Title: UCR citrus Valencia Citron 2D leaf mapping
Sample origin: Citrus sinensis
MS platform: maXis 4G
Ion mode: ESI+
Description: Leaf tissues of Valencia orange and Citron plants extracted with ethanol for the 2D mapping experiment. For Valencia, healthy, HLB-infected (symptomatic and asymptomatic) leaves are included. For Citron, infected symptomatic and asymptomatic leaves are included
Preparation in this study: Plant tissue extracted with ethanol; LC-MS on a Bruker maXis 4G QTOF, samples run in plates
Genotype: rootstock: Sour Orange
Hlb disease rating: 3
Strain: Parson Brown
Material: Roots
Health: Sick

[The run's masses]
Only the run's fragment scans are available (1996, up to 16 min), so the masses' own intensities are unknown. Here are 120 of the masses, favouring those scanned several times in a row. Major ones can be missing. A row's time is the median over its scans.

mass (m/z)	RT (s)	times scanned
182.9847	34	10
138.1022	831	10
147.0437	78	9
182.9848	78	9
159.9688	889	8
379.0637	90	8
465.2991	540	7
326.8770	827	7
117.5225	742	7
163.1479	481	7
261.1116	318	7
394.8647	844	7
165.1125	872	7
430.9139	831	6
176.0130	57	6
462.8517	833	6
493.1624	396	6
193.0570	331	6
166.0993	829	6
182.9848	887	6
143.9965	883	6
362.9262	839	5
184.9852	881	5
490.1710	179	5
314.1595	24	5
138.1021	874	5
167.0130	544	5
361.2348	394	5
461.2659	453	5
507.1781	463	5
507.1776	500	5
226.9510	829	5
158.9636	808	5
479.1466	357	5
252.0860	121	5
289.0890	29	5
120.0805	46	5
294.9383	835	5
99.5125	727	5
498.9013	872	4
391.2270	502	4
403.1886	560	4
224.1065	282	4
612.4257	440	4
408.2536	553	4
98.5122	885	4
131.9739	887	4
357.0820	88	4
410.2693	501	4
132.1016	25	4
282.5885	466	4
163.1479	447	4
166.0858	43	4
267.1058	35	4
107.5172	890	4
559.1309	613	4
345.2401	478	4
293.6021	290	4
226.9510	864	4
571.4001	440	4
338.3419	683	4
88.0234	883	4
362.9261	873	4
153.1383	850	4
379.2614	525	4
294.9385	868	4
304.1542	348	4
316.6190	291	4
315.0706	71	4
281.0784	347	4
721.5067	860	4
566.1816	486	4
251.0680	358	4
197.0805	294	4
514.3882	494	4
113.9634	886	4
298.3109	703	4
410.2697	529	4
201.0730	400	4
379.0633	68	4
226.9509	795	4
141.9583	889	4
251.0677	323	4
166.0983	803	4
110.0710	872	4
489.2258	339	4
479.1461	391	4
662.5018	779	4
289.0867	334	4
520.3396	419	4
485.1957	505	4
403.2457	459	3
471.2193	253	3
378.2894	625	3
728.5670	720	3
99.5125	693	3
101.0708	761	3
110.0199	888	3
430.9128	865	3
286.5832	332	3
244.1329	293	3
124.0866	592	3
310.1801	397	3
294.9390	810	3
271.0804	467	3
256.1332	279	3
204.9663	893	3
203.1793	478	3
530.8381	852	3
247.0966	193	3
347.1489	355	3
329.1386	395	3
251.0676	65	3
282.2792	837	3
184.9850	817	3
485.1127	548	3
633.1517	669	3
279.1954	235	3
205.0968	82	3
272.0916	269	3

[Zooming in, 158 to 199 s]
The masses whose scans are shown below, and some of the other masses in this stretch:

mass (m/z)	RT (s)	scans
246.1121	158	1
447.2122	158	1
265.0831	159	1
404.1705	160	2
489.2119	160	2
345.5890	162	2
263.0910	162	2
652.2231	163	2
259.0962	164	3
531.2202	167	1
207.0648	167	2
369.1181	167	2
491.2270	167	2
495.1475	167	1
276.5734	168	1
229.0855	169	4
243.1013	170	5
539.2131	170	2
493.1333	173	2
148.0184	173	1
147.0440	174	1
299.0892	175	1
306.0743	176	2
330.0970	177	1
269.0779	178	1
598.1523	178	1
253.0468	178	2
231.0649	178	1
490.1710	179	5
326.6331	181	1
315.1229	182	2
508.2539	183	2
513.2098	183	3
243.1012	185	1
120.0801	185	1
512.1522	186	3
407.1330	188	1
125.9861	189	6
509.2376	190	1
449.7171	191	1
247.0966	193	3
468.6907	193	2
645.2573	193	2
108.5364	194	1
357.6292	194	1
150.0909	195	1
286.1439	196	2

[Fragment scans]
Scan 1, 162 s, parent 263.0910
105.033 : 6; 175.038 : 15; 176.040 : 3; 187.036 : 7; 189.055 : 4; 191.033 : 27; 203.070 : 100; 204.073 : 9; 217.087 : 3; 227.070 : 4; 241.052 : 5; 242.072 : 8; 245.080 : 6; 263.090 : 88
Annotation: Fragments: 245.080 C14H13O4+, 203.070 C12H11O3+, 191.033 C10H7O4+, 175.038 C10H7O3+. C14H15O5+; most likely C14H14O5 as [M+H]+. No structure assigned. Class: Coumarins and derivatives.

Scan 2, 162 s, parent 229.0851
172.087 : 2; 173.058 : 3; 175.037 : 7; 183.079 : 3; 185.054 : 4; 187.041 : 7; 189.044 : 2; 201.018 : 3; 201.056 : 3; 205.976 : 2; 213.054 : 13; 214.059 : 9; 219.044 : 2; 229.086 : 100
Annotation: Peaks explained: 213.054 C13H9O3+, 173.058 C11H9O2+. Ion formula C14H13O3+; adduct and structure open.

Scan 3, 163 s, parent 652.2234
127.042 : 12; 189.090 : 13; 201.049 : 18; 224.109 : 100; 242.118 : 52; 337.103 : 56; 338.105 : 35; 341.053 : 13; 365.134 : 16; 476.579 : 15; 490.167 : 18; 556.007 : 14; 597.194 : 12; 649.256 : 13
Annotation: Tentative composition C30H38NO15+. This ion alone may not settle the call.

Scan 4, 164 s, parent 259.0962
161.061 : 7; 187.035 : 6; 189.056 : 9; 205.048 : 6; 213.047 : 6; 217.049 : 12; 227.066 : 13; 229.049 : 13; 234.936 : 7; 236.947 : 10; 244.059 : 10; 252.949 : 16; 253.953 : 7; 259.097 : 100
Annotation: Assigned product ions: 229.049 C13H9O4+, 217.049 C12H9O4+. Tentative composition C15H15O4+.

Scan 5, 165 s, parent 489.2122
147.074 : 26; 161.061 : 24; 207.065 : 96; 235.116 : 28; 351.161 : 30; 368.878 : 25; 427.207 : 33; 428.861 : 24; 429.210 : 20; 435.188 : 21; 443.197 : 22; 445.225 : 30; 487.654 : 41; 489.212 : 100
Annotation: Tentative composition C26H33O9+. A better scan would help confirm this. Some main peaks are unassigned, so the spectrum may be mixed.

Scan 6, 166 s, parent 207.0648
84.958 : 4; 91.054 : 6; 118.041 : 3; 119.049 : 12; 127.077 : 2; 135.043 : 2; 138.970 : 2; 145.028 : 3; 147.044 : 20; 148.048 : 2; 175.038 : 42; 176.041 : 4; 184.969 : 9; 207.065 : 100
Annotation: Assigned product ions: 175.038 C10H7O3+, 147.044 C9H7O2+. [M+H-H2O]+ of C11H12O5, probably Sinapic acid, COc1cc(C=CC(=O)O)cc(OC)c1O. Class: Cinnamic acids and derivatives.
Ranked candidates for C11H12O5 [M+H-H2O]+:
  Sinapic acid, COc1cc(C=CC(=O)O)cc(OC)c1O 0.81
  not listed 0.19

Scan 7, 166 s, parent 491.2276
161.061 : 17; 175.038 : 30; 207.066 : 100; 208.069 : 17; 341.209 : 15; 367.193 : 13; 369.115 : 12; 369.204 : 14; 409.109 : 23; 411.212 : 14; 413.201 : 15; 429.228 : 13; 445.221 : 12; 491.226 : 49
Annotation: Fragment formulas: 429.228 C25H33O6+, 369.204 C23H29O4+, 341.209 C22H29O3+, 207.066 C11H11O4+, 175.038 C10H7O3+, 161.061 C10H9O2+. Tentative composition C26H35O9+.

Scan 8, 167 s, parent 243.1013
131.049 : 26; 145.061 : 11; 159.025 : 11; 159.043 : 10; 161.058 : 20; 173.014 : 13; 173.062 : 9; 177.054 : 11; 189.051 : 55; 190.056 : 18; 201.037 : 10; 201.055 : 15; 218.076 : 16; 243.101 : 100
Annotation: Peaks explained: 201.055 C12H9O3+, 177.054 C10H9O3+, 131.049 C9H7O+. Ion formula C15H15O3+; adduct and structure open.

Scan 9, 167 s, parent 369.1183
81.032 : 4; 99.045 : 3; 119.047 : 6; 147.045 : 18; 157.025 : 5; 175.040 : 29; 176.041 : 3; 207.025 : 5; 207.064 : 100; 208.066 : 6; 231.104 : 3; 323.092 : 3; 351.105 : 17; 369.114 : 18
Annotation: Fragments: 207.064 C11H11O4+, 175.040 C10H7O3+, 147.045 C9H7O2+. Ion formula C17H21O9+; adduct and structure open. Class: Cinnamic acids and derivatives.

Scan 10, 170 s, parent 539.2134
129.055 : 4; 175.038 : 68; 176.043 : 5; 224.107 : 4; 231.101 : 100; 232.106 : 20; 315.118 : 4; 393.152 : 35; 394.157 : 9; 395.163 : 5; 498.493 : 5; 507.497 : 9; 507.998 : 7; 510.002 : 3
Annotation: Peaks explained: 393.152 C20H25O8+, 231.101 C14H15O3+, 175.038 C10H7O3+. C26H35O12+; most likely C26H34O12 as [M+H]+. No structure assigned. Class: Coumarins and derivatives.
Ranked candidates for C26H34O12 [M+H]+:
  CC(C)=CCc1c(OC2OC(COC3OC(C)C(O)C(O)C3O)C(O)C(O)C2O)ccc2ccc(=O)oc12 (in silico) 0.18
  not listed 0.82

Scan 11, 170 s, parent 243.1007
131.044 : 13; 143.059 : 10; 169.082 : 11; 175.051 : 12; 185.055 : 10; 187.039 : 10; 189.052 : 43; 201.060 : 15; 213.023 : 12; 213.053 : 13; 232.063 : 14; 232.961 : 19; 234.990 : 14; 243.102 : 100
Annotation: Ion formula C15H15O3+; adduct and structure open. A better scan would help confirm this. Some main peaks are unassigned, so the spectrum may be mixed.

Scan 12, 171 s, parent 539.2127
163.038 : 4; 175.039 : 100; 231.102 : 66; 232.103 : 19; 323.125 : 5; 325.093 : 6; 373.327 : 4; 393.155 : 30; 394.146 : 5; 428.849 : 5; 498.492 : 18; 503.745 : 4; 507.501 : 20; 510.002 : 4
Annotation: Peaks explained: 231.102 C14H15O3+, 175.039 C10H7O3+. Tentative composition C26H35O12+.

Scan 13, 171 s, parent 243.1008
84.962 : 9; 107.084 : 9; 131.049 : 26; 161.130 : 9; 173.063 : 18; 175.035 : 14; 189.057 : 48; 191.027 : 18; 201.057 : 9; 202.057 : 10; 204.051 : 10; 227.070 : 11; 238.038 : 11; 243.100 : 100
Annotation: Ion formula C15H15O3+; adduct and structure open.

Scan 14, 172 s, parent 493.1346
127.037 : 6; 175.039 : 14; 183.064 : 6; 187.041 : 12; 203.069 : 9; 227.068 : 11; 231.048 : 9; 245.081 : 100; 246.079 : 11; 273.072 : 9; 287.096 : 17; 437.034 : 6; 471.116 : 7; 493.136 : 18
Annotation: Ion formula C23H25O12+; adduct and structure open.

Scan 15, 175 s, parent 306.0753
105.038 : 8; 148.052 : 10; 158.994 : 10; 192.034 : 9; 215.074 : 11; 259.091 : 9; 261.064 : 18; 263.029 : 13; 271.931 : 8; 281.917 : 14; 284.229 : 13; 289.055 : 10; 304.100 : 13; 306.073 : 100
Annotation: Tentative composition C16H13NNaO4+. This ion alone may not settle the call.

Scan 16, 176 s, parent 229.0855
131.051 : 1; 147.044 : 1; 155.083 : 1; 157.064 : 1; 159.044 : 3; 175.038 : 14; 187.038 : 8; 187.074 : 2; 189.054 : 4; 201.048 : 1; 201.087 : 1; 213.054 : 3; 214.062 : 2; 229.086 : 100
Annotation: Peaks explained: 189.054 C11H9O3+, 187.038 C11H7O3+, 175.038 C10H7O3+. Ion formula C14H13O3+; adduct and structure open.

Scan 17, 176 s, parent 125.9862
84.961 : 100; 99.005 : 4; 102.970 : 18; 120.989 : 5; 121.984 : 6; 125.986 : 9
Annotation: Likely calcium adduct ion: CaC3H4NO2+. A better scan would help confirm this.

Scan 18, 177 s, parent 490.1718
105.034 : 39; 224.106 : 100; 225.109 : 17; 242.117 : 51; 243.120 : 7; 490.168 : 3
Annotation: Fragment formulas: 242.117 C15H16NO2+, 224.106 C15H14NO+. Tentative composition C24H28NO10+.

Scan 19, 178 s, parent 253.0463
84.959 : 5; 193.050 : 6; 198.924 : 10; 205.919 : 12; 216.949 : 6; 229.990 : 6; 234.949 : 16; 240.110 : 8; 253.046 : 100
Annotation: Ion formula C13H10NaO4+; adduct and structure open. This ion alone may not settle the call.

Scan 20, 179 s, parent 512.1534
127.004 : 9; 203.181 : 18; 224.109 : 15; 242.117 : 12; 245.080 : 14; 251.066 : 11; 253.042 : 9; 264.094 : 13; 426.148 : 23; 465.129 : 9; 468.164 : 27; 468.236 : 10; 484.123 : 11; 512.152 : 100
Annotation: Tentative composition C24H27NNaO10+. A better scan would help confirm this.

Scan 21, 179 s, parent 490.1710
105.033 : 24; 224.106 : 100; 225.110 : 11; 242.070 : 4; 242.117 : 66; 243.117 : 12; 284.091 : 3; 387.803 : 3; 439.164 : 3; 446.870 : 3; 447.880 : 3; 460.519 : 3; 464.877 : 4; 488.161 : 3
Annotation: Assigned product ions: 243.117 C19H15+, 242.117 C15H16NO2+, 224.106 C15H14NO+, 105.033 C7H5O+. C24H28NO10+; most likely C24H27NO10 as [M+H]+. No structure assigned.
Ranked candidates for C24H27NO10 [M+H]+:
  O=C(O)CC(=O)OCC1OC(OC(CNC(=O)c2ccccc2)c2ccccc2)C(O)C(O)C1O (in silico) 0.19
  not listed 0.81

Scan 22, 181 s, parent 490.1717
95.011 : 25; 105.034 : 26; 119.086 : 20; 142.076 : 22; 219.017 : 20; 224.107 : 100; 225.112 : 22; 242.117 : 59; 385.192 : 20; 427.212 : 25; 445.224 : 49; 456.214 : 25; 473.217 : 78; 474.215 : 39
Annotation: Tentative composition C24H28NO10+. A better scan would help confirm this.

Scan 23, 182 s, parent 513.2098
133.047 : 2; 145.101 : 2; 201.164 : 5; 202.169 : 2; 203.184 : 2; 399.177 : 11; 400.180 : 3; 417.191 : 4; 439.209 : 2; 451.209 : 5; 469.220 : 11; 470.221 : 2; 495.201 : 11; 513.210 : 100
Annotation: Fragment formulas: 495.201 C26H32NaO8+, 469.220 C25H34NaO7+, 451.209 C25H32NaO6+, 201.164 C15H21+. Tentative composition C26H34NaO9+.

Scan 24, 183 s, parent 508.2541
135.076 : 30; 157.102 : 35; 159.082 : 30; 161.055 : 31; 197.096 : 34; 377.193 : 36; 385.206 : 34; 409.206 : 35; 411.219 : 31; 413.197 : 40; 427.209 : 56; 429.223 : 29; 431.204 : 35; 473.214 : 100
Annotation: Peaks explained: 473.214 C26H33O8+, 427.209 C25H31O6+, 413.197 C24H29O6+, 377.193 C21H29O6+. Tentative composition C26H38NO9+.

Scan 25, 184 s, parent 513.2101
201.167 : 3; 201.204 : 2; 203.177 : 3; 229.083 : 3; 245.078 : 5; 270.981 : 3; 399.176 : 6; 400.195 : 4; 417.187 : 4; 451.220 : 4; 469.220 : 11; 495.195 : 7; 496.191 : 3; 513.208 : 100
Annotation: Tentative composition C26H34NaO9+. A better scan would help confirm this.

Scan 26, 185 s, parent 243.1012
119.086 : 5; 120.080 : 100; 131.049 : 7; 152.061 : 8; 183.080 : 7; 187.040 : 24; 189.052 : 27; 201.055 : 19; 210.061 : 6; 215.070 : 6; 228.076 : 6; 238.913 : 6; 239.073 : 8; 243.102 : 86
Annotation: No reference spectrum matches. Formula: undetermined. Mass differences fit C3H6 to 201.055, C4H8 to 187.040. Fragments with one fitting formula: 119.086 C9H11+.

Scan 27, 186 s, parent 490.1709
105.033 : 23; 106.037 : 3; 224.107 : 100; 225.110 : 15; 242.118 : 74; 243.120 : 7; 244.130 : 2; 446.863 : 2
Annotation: Peaks explained: 242.118 C15H16NO2+, 224.107 C15H14NO+, 105.033 C7H5O+. Tentative composition C24H28NO10+.

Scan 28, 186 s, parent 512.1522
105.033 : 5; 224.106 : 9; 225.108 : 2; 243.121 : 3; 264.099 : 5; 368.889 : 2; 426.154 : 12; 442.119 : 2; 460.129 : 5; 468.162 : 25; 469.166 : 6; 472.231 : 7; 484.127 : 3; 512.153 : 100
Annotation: C24H27NNaO10+; most likely C24H27NO10 as [M+Na]+. No structure assigned. A better scan would help confirm this.

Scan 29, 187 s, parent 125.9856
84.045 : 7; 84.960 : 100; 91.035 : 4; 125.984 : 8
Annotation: Likely calcium adduct ion: CaC3H4NO2+. A better scan would help confirm this.

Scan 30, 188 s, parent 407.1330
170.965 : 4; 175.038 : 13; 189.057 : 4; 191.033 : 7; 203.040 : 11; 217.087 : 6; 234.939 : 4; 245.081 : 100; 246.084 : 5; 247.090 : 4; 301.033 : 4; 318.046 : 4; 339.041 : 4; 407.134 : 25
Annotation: Peaks explained: 245.081 C14H13O4+, 217.087 C13H13O3+, 191.033 C10H7O4+, 175.038 C10H7O3+. C20H23O9+; most likely C20H22O9 as [M+H]+. No structure assigned. Class: Coumarins and derivatives.

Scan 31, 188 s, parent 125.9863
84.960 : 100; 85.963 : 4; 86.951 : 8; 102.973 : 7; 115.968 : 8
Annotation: Likely calcium adduct ion: CaC3H4NO2+. A better scan would help confirm this.

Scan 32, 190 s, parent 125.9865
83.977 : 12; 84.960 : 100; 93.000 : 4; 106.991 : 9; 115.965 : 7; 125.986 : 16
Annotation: Likely calcium adduct ion: CaC3H4NO2+. A better scan would help confirm this.

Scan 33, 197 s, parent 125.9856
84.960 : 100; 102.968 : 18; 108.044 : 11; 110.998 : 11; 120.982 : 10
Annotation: Likely calcium adduct ion: CaC3H4NO2+.

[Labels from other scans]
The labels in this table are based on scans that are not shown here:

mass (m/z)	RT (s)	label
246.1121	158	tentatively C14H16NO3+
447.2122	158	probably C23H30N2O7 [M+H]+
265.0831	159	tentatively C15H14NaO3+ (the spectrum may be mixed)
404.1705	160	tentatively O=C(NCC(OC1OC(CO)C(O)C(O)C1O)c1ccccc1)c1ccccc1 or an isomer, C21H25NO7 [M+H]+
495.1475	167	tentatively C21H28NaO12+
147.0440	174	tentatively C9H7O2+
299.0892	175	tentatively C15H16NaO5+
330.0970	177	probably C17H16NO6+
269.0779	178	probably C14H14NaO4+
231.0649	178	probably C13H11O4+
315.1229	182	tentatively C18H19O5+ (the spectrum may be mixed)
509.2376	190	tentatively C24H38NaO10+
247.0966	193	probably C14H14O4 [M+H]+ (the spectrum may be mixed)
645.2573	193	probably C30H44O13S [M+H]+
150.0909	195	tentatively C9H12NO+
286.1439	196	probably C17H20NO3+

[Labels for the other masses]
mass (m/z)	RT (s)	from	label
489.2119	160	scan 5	tentatively C26H33O9+ (the spectrum may be mixed)
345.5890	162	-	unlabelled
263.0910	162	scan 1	probably C14H14O5 [M+H]+
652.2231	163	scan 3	tentatively C30H38NO15+
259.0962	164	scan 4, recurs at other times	tentatively C15H15O4+ (perhaps background, or a peak's tail)
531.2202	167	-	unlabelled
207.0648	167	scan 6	likely Sinapic acid, C11H12O5 [M+H-H2O]+
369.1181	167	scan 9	C17H21O9+
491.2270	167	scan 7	tentatively C26H35O9+
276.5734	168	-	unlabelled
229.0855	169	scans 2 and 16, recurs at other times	probably C14H13O3+ (perhaps background, or a peak's tail)
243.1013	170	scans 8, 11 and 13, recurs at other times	probably C15H15O3+ (perhaps background, or a peak's tail)
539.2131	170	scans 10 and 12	probably C26H34O12 [M+H]+
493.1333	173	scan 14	C23H25O12+
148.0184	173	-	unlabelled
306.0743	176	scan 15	tentatively C16H13NNaO4+
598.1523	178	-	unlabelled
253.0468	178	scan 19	probably C13H10NaO4+
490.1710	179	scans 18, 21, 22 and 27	probably C24H27NO10 [M+H]+
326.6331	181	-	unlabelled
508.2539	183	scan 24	tentatively C26H38NO9+
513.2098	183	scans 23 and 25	tentatively C26H34NaO9+
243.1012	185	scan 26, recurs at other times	unlabelled (perhaps background, or a peak's tail)
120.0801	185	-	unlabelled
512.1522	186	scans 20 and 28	probably C24H27NO10 [M+Na]+
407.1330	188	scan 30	probably C20H22O9 [M+H]+
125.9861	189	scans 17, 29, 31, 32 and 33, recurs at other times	probably a calcium adduct ion (perhaps background, or a peak's tail)
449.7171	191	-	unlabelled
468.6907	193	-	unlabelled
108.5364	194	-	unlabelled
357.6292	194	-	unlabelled